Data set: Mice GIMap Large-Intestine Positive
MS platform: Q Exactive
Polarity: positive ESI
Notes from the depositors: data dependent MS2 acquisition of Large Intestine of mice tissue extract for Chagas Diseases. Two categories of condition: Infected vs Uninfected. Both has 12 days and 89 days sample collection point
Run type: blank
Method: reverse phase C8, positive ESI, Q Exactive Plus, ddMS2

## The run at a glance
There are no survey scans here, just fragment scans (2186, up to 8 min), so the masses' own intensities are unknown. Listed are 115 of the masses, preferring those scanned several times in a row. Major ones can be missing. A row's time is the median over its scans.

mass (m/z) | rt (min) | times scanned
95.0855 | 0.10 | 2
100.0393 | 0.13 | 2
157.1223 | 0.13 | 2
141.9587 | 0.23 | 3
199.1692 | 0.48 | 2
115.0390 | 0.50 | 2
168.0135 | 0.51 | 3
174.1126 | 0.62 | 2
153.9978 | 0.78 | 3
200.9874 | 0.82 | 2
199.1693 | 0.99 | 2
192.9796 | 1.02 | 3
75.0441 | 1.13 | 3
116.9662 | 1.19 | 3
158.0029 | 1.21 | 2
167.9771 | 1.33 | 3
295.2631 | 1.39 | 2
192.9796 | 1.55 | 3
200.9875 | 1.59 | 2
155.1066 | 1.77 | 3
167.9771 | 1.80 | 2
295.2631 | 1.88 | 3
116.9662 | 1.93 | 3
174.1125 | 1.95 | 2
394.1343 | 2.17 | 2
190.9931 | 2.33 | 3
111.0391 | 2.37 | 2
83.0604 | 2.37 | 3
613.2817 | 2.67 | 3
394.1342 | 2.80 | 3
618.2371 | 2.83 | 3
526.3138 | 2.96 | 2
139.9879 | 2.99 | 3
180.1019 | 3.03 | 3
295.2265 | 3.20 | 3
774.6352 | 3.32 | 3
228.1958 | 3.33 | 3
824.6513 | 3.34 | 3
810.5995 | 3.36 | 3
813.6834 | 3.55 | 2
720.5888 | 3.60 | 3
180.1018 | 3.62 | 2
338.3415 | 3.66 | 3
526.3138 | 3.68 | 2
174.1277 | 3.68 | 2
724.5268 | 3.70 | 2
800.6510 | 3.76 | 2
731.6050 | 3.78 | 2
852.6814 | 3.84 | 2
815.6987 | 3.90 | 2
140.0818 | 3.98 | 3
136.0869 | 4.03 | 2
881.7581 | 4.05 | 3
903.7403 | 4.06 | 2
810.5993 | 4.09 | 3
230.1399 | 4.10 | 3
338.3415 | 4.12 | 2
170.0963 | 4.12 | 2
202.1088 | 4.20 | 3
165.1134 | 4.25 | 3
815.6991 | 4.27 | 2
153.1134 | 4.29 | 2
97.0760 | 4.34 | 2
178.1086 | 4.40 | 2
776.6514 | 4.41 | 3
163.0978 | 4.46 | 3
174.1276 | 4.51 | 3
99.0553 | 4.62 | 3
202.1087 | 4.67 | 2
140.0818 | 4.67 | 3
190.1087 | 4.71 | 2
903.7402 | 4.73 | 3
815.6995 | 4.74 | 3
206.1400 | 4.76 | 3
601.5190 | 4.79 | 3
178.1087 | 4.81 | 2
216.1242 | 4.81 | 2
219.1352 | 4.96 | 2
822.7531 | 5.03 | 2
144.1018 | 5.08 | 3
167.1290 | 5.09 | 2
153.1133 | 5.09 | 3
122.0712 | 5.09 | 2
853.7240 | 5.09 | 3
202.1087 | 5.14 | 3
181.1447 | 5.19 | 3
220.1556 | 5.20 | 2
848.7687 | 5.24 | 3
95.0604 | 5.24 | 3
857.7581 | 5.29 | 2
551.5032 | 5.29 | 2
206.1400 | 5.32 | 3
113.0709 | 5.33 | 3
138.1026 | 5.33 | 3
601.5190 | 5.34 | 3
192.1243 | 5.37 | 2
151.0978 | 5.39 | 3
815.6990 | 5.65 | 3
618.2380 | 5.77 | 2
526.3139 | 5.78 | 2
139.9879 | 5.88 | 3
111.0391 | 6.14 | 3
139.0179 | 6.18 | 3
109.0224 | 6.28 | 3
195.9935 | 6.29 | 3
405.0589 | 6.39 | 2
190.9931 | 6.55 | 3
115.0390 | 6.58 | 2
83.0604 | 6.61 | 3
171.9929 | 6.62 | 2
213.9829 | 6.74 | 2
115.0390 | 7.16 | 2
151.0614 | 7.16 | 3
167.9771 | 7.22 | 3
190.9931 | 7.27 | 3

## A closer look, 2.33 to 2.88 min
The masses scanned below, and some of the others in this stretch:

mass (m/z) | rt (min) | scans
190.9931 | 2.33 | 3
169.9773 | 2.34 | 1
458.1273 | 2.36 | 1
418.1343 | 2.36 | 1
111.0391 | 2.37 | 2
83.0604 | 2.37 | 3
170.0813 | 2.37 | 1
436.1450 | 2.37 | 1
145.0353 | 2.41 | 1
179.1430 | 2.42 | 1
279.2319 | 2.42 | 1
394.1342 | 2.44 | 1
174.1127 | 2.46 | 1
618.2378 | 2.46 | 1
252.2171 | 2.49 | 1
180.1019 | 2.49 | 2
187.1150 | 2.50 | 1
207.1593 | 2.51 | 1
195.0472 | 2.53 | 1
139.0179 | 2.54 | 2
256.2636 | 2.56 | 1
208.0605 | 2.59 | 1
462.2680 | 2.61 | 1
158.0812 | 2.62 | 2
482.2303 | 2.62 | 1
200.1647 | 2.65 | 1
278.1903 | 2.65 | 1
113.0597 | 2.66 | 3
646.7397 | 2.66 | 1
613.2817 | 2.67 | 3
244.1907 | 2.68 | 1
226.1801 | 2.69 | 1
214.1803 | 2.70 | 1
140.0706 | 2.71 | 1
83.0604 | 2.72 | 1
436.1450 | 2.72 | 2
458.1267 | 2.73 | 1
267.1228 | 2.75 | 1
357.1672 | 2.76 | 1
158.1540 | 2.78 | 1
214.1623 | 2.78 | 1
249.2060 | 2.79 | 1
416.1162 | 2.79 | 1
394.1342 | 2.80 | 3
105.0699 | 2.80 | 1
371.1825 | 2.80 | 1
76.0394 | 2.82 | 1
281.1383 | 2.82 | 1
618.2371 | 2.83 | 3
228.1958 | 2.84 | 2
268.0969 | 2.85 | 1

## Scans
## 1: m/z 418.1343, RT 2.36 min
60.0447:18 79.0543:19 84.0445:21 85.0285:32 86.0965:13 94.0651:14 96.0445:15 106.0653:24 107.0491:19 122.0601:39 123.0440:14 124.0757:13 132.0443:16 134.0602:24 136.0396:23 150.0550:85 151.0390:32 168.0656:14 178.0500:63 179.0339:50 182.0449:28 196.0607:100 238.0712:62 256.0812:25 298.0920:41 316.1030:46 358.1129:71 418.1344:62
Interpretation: Composition C17H24NO11+; not identified further. Confidence 0.99.

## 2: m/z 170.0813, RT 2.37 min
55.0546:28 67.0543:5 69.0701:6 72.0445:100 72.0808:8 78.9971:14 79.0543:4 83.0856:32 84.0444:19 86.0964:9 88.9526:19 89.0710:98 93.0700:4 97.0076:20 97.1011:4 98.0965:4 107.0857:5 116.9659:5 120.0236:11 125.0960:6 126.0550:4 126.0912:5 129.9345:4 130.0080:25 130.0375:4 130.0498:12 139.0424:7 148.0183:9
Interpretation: Composition C8H12NO3+; not identified further. Confidence 0.97.

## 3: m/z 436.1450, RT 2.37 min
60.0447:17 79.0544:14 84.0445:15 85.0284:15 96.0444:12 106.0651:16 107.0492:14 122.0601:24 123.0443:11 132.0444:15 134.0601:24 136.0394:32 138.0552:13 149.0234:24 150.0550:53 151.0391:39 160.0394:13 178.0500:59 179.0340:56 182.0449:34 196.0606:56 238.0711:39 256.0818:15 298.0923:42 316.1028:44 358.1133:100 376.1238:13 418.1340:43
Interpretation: Composition C17H26NO12+; not identified further. Confidence 1.00.

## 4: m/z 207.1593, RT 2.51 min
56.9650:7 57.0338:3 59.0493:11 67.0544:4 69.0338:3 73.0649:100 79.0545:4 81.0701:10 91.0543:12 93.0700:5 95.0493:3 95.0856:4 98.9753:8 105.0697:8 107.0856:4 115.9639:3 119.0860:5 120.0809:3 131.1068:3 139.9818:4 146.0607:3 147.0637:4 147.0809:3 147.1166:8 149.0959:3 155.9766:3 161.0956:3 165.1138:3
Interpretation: Likely formula C10H22O4 ([M+H]+, ion C10H23O4+). Confidence 0.96. Likely class: Organooxygen compounds.

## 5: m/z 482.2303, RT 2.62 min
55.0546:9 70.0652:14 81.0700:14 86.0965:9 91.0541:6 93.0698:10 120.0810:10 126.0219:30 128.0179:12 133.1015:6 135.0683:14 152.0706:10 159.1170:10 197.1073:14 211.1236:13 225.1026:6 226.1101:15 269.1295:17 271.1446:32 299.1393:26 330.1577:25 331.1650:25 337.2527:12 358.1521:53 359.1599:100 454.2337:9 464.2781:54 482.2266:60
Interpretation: Fragments with one fitting formula: 152.0706 C8H10NO2+, 120.0810 C8H10N+, 93.0698 C7H9+, 81.0700 C6H9+, 70.0652 C4H8N+.

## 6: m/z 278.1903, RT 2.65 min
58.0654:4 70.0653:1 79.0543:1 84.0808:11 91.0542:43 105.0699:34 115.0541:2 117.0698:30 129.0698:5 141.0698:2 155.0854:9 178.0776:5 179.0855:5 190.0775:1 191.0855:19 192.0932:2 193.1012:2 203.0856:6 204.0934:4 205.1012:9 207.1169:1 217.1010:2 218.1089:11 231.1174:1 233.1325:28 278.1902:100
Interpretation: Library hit: Amitriptyline; C20H23N; [M+H]+; CN(C)CCC=C1c2ccccc2CCc2ccccc21. Belongs to Benzenoids / Dibenzocycloheptenes.

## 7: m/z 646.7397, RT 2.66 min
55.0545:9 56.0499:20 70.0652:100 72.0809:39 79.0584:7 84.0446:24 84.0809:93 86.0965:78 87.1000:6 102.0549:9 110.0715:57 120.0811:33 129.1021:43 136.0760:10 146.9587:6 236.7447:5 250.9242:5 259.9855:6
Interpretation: Fragments with one fitting formula: 129.1021 C6H13N2O+, 110.0715 C5H8N3+, 86.0965 C5H12N+, 84.0809 C5H10N+, 70.0652 C4H8N+. Often a marker: 110.0715 (histidine immonium), 86.0965 (leucine or isoleucine immonium), 84.0809 (lysine or pipecolate immonium); isomers are possible.

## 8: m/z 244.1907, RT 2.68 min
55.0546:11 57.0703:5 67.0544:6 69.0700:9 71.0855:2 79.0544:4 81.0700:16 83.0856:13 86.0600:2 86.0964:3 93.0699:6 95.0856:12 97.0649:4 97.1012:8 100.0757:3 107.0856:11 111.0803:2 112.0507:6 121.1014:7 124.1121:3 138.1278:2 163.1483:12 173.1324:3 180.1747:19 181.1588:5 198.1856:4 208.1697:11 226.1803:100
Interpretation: Likely formula C13H25NO3 ([M+H]+, ion C13H26NO3+). Confidence 0.98.
Possible structures for C13H25NO3 [M+H]+ (probability):
21% 13-amino-13-oxotridecanoic acid, NC(=O)CCCCCCCCCCCC(=O)O (in silico)
79% not listed

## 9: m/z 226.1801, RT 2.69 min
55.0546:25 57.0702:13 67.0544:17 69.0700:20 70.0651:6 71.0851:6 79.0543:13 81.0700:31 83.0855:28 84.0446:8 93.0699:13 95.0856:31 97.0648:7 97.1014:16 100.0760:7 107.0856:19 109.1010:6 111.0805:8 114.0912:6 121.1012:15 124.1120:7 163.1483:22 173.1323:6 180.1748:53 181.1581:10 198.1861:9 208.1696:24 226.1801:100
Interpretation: Elutes with scan 8, and the two masses fit one molecule, C13H25NO3, as [M+H]+ there and [M+H-H2O]+ here. That would make the ion C13H24NO2+.

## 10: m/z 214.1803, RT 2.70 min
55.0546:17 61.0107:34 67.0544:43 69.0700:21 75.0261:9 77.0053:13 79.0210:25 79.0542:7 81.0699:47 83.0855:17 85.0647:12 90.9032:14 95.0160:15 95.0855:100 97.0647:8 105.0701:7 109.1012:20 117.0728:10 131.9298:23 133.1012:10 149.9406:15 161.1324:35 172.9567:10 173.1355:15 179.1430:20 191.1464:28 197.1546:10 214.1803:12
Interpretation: Composition C12H24NO2+; not identified further. Confidence 0.98.

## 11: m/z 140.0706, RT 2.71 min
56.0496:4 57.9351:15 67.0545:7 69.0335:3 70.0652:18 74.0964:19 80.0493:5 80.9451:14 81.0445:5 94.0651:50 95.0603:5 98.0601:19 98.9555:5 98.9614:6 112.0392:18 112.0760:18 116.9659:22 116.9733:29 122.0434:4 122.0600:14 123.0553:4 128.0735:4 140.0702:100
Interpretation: Composition C7H10NO2+; not identified further. Confidence 1.00.

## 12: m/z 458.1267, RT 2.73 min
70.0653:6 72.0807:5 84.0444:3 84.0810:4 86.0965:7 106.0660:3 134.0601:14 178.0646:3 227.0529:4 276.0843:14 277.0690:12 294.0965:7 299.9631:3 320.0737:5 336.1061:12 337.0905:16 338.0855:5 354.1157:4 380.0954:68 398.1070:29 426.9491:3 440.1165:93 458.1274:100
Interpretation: Likely formula C17H25NO12 ([M+Na]+, ion C17H25NNaO12+). Confidence 0.98.
Possible structures for C17H25NO12 [M+Na]+ (probability):
11% CC(=O)NC1C(OC(C)=O)CC(O)(C(=O)O)OC1C(O)C(COC(C)=O)OC(C)=O
7% CC(=O)NC1C(OC(C)=O)CC(O)(C(=O)O)OC1C(OC(C)=O)C(O)COC(C)=O
6% CC(=O)NC1C(O)CC(O)(C(=O)O)OC1C(OC(C)=O)C(COC(C)=O)OC(C)=O
76% not listed

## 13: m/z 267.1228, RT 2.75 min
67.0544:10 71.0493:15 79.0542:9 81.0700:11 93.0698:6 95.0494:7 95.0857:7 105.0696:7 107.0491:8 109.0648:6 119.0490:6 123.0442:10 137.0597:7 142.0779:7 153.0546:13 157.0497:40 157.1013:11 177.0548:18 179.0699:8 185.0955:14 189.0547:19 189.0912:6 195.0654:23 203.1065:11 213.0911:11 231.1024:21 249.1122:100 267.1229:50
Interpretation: Composition C14H19O5+; not identified further. Confidence 1.00.

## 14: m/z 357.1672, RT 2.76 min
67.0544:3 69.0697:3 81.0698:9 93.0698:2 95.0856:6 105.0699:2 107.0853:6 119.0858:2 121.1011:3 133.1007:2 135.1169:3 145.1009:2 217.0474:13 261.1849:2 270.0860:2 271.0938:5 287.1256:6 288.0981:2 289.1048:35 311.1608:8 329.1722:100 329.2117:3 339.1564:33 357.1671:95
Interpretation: Likely formula C19H26O5 ([M+Na]+, ion C19H26NaO5+). Confidence 0.92.

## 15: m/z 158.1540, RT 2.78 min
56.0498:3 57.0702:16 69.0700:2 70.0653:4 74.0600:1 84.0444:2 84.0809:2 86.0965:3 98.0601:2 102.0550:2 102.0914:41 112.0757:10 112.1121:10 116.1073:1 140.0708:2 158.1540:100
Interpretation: Likely formula C9H19NO ([M+H]+, ion C9H20NO+). Confidence 0.99.
Possible structures for C9H19NO [M+H]+ (probability):
12% N,N-dibutylformamide, CCCCN(C=O)CCCC
4% N-(2-methylpropyl)pentanamide, CCCCC(=O)NCC(C)C
84% not listed

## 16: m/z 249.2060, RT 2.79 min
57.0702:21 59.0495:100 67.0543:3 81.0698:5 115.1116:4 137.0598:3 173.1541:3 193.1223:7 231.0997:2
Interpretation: Likely formula C13H28O4 ([M+H]+, ion C13H29O4+). Confidence 0.99. Likely class: Organooxygen compounds.
Possible structures for C13H28O4 [M+H]+ (probability):
6% 2-[2-(2-butoxypropoxy)propoxy]propan-1-ol, CCCCOC(C)COC(C)COC(C)CO
6% 3-[3-(3-butoxypropoxy)propoxy]propan-1-ol, CCCCOCCCOCCCOCCCO
88% not listed

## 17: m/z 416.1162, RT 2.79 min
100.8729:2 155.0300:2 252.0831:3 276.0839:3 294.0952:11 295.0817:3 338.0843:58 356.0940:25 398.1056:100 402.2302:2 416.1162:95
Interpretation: Likely formula C15H23NO11 ([M+Na]+, ion C15H23NNaO11+). Confidence 0.95.
Possible structures for C15H23NO11 [M+Na]+ (probability):
14% CC(=O)NC1C(O)CC(O)(C(=O)O)OC1C(O)C(COC(C)=O)OC(C)=O
10% CC(=O)NC1C(O)CC(O)(C(=O)O)OC1C(OC(C)=O)C(O)COC(C)=O
76% not listed

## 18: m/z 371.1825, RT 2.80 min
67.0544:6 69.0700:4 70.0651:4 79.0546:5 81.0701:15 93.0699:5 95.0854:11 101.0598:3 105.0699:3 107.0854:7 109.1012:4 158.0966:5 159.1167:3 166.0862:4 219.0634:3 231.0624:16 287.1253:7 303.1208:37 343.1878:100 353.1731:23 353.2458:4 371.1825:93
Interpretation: Precursor loses H2O to 353.1731, CO to 343.1878, C5H8 to 303.1208. Tentative composition C20H28NaO5+. Another ion of the same compound would help confirm this. Confidence 0.89.

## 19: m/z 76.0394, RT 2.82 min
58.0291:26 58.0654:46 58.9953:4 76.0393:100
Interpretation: Precursor loses H2O to 58.0291. Likely formula C2H5NO2 ([M+H]+, ion C2H6NO2+).

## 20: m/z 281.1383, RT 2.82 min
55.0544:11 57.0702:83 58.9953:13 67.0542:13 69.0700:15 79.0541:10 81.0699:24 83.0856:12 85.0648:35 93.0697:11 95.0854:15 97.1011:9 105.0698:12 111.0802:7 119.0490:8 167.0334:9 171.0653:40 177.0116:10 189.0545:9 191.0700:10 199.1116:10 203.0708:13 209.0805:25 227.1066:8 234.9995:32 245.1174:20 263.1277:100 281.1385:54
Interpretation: Composition C15H21O5+; not identified further. Confidence 1.00.

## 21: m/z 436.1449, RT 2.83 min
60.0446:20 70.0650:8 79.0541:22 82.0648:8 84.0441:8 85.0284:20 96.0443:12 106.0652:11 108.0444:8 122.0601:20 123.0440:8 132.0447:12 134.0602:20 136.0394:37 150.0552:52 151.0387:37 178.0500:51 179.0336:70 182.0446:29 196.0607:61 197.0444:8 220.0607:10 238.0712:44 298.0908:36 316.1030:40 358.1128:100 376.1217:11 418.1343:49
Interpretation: Appears at about the same time as scan 12, and together they fit one molecule, C17H25NO12, as [M+Na]+ there and [M+H]+ here. That would make the ion C17H26NO12+.

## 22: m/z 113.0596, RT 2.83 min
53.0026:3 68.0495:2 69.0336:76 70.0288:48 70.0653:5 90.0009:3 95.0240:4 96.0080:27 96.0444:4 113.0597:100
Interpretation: Composition C6H9O2+; not identified further. Confidence 0.99. Likely class: Carboxylic acids and derivatives.
Possible structures for C6H10O3 [M+H-H2O]+ (probability):
31% (Hydroxyethyl)methacrylate, C=C(C)C(=O)OCCO
69% not listed

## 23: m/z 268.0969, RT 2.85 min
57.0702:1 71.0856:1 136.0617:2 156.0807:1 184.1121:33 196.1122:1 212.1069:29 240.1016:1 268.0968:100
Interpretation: Composition C16H14NO3+; not identified further. Confidence 1.00. Likely class: Coumarins and derivatives. May be an in-source fragment.

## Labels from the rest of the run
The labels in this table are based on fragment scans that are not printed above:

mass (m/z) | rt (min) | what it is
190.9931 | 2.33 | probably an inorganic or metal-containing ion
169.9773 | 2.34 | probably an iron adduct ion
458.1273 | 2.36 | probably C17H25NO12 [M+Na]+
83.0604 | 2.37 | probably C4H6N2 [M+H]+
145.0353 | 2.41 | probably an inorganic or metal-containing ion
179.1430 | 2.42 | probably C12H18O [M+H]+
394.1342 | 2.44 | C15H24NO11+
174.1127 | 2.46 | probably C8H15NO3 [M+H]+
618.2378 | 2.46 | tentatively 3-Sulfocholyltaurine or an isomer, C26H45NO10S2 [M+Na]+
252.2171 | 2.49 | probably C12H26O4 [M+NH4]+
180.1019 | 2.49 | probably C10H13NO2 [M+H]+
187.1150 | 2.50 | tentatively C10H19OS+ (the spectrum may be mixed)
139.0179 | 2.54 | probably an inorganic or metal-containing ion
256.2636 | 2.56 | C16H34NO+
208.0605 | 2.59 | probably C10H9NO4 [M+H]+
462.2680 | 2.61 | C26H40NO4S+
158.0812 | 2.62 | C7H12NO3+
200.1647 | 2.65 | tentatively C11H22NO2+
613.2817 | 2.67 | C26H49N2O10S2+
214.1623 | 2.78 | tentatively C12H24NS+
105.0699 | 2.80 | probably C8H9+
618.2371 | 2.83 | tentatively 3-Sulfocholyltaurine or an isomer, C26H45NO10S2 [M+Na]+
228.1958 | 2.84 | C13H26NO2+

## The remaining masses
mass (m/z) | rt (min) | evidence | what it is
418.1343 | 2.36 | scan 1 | C17H24NO11+
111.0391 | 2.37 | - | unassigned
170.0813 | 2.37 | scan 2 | C8H12NO3+
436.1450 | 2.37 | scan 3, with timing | probably [M+H]+ of the molecule that gives 458.1273 (C17H25NO12)
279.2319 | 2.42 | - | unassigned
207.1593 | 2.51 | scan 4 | probably C10H22O4 [M+H]+
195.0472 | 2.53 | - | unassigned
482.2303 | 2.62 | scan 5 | unassigned
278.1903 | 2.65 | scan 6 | putatively Amitriptyline, C20H23N [M+H]+
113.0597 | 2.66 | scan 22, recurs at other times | C6H9O2+ (perhaps background, or a peak's tail)
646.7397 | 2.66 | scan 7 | unassigned
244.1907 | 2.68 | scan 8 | probably C13H25NO3 [M+H]+
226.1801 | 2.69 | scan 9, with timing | probably [M+H-H2O]+ of the molecule that gives 244.1907 (C13H25NO3)
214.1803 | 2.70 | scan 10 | C12H24NO2+
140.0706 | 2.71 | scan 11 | C7H10NO2+
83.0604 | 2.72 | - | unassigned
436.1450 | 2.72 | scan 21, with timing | probably [M+H]+ of the molecule that gives 458.1267 (C17H25NO12)
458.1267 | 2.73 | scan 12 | probably C17H25NO12 [M+Na]+
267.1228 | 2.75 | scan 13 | C14H19O5+
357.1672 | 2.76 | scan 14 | probably C19H26O5 [M+Na]+
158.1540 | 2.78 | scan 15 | probably C9H19NO [M+H]+
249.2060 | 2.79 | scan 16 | probably C13H28O4 [M+H]+
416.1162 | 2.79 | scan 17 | probably C15H23NO11 [M+Na]+
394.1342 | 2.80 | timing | probably [M+H]+ of the molecule that gives 416.1162 (C15H23NO11)
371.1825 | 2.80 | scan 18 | tentatively C20H28NaO5+
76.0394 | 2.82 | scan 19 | probably C2H5NO2 [M+H]+
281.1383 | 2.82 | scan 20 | C15H21O5+
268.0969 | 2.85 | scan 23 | C16H14NO3+

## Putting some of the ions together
- At 2.36 min, 2 masses probably come from one molecule, C17H25NO12: 458.1273 [M+Na]+ and 436.1450 [M+H]+.
- At 2.68 min, 2 masses probably come from one molecule, C13H25NO3: 244.1907 [M+H]+ and 226.1801 [M+H-H2O]+.
- At 2.73 min, 2 masses probably come from one molecule, C17H25NO12: 458.1267 [M+Na]+ and 436.1450 [M+H]+.
- At 2.79 min, 2 masses probably come from one molecule, C15H23NO11: 416.1162 [M+Na]+ and 394.1342 [M+H]+.